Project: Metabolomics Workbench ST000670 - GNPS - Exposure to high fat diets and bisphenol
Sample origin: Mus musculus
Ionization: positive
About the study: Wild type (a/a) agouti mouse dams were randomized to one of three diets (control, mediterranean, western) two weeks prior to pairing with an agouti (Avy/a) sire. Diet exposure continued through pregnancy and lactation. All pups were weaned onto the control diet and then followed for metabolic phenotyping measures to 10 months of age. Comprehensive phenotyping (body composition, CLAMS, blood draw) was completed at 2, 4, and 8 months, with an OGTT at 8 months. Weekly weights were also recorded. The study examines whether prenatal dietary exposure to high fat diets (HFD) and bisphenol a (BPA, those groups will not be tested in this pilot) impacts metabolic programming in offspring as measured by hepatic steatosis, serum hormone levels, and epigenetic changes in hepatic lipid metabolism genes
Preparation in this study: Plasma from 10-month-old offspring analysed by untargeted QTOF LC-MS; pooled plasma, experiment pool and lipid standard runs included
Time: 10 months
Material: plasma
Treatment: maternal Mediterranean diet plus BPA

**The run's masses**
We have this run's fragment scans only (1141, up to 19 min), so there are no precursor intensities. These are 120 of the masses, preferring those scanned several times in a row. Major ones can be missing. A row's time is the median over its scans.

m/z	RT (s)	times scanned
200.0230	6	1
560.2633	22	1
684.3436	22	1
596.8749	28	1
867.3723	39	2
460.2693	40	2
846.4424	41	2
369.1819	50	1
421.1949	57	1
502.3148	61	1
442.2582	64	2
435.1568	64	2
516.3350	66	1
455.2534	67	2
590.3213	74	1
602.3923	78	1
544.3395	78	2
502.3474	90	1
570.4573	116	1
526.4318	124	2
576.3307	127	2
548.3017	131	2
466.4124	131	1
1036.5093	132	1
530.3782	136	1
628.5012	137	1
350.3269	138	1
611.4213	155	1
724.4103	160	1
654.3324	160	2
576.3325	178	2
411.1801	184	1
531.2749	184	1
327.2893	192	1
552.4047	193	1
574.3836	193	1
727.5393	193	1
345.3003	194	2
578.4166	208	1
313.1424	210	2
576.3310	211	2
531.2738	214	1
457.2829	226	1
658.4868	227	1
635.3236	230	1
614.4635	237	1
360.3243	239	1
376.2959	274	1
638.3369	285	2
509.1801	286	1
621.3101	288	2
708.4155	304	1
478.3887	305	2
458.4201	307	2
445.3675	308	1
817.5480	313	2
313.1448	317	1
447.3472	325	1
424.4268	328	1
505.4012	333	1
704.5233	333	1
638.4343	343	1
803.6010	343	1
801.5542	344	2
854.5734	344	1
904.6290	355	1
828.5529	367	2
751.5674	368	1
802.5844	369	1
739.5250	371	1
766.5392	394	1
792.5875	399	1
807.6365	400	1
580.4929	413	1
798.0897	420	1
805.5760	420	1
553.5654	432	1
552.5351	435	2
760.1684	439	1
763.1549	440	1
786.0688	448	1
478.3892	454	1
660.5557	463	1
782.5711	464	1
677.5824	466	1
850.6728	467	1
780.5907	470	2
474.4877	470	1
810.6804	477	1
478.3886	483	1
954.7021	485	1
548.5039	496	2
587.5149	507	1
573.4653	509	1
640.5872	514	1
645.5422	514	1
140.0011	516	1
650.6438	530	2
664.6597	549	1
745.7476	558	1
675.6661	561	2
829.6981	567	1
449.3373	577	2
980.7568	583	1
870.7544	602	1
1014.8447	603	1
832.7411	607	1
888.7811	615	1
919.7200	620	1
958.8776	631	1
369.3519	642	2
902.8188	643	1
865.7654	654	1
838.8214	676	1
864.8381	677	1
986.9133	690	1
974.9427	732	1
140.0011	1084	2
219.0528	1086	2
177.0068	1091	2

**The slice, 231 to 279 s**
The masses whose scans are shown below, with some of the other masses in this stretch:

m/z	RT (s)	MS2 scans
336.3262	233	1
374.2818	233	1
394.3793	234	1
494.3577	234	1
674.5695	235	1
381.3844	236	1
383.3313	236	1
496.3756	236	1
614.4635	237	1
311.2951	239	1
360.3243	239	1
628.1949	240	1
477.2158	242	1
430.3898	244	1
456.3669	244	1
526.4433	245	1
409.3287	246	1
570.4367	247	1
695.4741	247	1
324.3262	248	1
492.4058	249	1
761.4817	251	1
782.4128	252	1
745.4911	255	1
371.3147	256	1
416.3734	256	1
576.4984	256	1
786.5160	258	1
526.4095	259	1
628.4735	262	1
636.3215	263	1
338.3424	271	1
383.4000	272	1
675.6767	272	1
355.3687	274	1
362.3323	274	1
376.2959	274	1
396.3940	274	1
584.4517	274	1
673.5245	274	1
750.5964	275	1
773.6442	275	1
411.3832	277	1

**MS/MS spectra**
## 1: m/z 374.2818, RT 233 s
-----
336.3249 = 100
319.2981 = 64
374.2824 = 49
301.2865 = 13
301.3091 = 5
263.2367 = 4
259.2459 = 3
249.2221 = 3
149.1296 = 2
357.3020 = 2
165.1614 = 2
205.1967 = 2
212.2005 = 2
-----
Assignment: Ion formula probably C22H41KNO+. This ion alone may not settle the call.

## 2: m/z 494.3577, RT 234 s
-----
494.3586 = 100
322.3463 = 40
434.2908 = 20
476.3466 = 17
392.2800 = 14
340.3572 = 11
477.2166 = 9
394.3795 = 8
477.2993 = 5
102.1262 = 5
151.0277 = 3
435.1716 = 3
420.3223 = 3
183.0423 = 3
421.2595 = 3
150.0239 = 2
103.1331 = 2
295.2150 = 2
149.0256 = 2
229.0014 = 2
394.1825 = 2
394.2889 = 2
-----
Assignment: Tentatively the lipid LPE O-20:1 (C25H52NO6P, [M+H]+). This scan alone may not settle the call.
Peak formulas, by exact mass:
  494.3586 C25H53NO6P+ precursor
  476.3466 C25H51NO5P+
  420.3223 C22H47NO4P+
  340.3572 C22H46NO+
  322.3463 C22H44N+
  183.0423 C5H12O5P+

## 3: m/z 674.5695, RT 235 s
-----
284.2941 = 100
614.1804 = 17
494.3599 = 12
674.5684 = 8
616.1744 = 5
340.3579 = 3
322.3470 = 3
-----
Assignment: Formula candidates: C42H76NO5+ 0.20. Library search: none.

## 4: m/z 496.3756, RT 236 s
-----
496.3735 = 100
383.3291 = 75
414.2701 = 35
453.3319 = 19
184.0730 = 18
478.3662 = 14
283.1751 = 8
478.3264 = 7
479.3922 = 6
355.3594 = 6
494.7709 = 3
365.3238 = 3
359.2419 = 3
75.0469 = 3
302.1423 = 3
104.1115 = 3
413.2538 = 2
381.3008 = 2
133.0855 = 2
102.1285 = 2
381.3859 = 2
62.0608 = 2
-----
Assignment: The ion is C25H55NO6P+. This scan alone may not settle the call.
Peak formulas, by exact mass:
  496.3735 C25H55NO6P+ precursor
  478.3662 C25H53NO5P+
  453.3319 C23H50O6P+
  184.0730 C5H15NO4P+

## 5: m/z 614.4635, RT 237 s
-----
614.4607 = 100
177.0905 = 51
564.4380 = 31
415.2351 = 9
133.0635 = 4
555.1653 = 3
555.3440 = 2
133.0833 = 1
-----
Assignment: Formula candidates: C34H64NO8+ 0.42. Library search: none.

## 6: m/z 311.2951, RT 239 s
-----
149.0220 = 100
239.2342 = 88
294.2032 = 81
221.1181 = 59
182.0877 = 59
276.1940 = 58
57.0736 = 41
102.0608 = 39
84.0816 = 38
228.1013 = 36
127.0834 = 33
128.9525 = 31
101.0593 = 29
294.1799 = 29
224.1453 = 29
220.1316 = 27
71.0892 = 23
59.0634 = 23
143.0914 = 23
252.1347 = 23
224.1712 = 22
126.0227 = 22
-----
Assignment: Fragments with one fitting formula: 84.0816 C5H10N+. Possible markers: 84.0816 (lysine or pipecolate immonium). Formula: undetermined. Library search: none.

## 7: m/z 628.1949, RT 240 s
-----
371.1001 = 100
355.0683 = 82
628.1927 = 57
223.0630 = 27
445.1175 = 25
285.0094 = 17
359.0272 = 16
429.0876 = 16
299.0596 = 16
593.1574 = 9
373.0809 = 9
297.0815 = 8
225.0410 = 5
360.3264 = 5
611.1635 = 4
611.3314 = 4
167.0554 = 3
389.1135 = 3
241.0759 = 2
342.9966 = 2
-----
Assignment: Reads as siloxane background ion.

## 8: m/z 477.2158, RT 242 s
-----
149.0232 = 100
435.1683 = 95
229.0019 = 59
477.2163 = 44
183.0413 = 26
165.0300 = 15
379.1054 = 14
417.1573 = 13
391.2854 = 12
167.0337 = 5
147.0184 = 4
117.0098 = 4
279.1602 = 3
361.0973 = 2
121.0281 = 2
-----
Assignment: Ion formula probably C22H39O7P2+.
Peak formulas, by exact mass:
  477.2163 C22H39O7P2+ precursor
  435.1683 C19H33O7P2+
  417.1573 C19H31O6P2+
  379.1054 C15H25O7P2+
  229.0019 C5H11O6P2+
  165.0300 C5H10O4P+
  149.0232 C8H5O3+

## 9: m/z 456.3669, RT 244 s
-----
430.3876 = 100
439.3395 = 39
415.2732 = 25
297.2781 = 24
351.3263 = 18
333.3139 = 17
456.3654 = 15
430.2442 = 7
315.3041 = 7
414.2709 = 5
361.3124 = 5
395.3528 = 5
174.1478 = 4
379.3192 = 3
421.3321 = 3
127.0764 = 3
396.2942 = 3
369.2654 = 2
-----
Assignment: Ion formula probably C26H50NO5+. This scan alone may not settle the call. Much of the strong signal is not assigned to this ion.

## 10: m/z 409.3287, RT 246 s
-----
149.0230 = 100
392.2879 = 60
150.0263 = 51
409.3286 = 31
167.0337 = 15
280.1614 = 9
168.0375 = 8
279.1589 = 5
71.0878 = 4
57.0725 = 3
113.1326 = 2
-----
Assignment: Ion formula probably C23H46NaO4+. This ion alone may not settle the call.

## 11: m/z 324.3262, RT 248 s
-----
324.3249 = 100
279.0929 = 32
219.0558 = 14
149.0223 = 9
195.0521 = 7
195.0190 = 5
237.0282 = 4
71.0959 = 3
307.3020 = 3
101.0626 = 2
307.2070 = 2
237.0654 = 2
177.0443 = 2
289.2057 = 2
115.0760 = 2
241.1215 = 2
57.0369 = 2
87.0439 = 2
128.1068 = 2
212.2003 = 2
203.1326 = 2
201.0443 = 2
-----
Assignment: Fragments with one fitting formula: 115.0760 C6H11O2+, 87.0439 C4H7O2+. Formula: undetermined. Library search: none.

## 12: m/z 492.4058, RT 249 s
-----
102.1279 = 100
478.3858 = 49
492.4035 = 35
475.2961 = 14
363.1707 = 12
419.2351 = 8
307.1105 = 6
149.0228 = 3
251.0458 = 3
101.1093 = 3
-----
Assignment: Ion formula probably C30H54NO4+.
Peak formulas, by exact mass:
  492.4035 C30H54NO4+ precursor
  478.3858 C29H52NO4+
  102.1279 C6H16N+

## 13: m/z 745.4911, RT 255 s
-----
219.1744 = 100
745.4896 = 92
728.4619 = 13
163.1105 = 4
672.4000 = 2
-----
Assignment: Tentatively CC(C)(C)c1cc(Cn2c(=O)n(Cc3cc(C(C)(C)C)c(O)c(C(C)(C)C)c3)c(=O)n(Cc3cc(C(C)(C)C)c(O)c(C(C)(C)C)c3)c2=O)ccc1O (C44H61N3O6, [M+NH4]+).
Chance of each structure for C44H61N3O6 [M+NH4]+:
  CC(C)(C)c1cc(Cn2c(=O)n(Cc3cc(C(C)(C)C)c(O)c(C(C)(C)C)c3)c(=O)n(Cc3cc(C(C)(C)C)c(O)c(C(C)(C)C)c3)c2=O)ccc1O: 0.67
  other: 0.33
Peak formulas, by exact mass:
  745.4896 C44H65N4O6+ precursor
  728.4619 C44H62N3O6+
  219.1744 C15H23O+

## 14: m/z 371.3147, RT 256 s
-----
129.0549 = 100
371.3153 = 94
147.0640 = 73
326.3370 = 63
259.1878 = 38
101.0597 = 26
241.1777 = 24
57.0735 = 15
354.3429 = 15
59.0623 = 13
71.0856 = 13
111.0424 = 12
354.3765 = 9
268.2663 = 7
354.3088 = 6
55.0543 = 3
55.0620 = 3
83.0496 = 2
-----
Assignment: The ion is C22H43O4+. This scan alone may not settle the call.

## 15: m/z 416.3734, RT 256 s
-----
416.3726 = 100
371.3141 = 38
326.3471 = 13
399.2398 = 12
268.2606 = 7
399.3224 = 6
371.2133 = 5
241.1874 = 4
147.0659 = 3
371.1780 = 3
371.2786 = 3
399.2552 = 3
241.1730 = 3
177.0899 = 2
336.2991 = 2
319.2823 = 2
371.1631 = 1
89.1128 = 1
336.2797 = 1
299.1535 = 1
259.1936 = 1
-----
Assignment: Ion formula probably C24H50NO4+.

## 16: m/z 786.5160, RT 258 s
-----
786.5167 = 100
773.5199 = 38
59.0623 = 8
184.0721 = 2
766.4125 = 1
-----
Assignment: Ion formula probably C46H68N5O6+. This ion alone may not settle the call.

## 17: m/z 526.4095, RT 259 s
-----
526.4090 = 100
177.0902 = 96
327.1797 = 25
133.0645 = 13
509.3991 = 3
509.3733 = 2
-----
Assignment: Formula candidates: C30H56NO6+ 0.57. If C30H56NO6+: fragment formulas: 327.1797 C17H27O6+, 177.0902 C11H13O2+, 133.0645 C9H9O+. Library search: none.

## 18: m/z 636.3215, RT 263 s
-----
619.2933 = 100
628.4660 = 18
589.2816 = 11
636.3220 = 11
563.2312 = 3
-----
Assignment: Mass differences fit NH3 to 619.2933. Formula candidates: C29H50NO14+ 0.48; C33H52NO7P2+ 0.12. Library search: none.

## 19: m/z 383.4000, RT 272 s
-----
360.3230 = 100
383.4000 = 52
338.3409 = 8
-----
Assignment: Ion formula probably C24H51N2O+. This scan alone may not settle the call. Much of the strong signal is not assigned to this ion.

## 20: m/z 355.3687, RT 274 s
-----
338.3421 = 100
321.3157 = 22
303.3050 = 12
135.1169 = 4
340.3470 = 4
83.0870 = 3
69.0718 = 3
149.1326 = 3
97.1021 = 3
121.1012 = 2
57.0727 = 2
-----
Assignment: Ion formula probably C22H47N2O+.
Peak formulas, by exact mass:
  338.3421 C22H44NO+

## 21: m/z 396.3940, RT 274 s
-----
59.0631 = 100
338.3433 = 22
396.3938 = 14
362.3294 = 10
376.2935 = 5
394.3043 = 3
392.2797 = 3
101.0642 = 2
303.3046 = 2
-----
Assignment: Ion formula probably C24H50N3O+. This ion alone may not settle the call. Much of the strong signal is not assigned to this ion.

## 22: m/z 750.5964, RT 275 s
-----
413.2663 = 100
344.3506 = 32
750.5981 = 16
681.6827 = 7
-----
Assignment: Formula candidates: C41H85NO8P+ 0.30. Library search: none.

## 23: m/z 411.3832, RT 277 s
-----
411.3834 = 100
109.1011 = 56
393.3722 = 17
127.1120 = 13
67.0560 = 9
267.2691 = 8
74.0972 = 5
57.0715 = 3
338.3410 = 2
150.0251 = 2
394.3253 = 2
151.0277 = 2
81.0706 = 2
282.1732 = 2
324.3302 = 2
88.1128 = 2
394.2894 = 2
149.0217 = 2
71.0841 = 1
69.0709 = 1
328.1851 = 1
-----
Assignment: Mass differences fit H2O to 393.3722. Formula candidates: C26H51O3+ 0.95. If right, neutral C26H50O3, [M+H]+. If C26H51O3+: assigned product ions: 393.3722 C26H49O2+, 267.2691 C18H35O+, 127.1120 C8H15O+, 109.1011 C8H13+. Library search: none.

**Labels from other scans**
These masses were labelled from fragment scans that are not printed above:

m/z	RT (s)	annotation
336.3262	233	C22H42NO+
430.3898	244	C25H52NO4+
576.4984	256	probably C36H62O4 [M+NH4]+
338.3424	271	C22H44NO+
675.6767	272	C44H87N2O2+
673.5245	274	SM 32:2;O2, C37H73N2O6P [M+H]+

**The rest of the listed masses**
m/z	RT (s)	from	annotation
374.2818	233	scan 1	tentatively C22H41KNO+
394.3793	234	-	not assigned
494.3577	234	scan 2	tentatively LPE O-20:1, C25H52NO6P [M+H]+
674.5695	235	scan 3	not assigned
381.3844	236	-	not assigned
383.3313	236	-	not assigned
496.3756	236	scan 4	probably C25H55NO6P+
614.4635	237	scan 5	not assigned
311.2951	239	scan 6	not assigned
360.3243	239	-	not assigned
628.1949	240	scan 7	probably a siloxane background ion
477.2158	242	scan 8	tentatively C22H39O7P2+
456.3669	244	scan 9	tentatively C26H50NO5+ (the spectrum may be mixed)
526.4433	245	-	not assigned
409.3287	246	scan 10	tentatively C23H46NaO4+
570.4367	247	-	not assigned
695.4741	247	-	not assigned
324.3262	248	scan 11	not assigned
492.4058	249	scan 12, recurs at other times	tentatively C30H54NO4+ (perhaps background, or a peak's tail)
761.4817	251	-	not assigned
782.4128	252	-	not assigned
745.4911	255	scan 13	tentatively CC(C)(C)c1cc(Cn2c(=O)n(Cc3cc(C(C)(C)C)c(O)c(C(C)(C)C)c3)c(=O)n(Cc3cc(C(C)(C)C)c(O)c(C(C)(C)C)c3)c2=O)ccc1O, C44H61N3O6 [M+NH4]+, usually a lab contaminant
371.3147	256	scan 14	probably C22H43O4+
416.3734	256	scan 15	tentatively C24H50NO4+
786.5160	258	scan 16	tentatively C46H68N5O6+
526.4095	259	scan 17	not assigned
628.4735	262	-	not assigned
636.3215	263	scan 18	not assigned
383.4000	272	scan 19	tentatively C24H51N2O+ (the spectrum may be mixed)
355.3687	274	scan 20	tentatively C22H47N2O+
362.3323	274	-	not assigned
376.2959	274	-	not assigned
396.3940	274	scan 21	tentatively C24H50N3O+ (the spectrum may be mixed)
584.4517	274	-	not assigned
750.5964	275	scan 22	not assigned
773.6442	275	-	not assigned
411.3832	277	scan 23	not assigned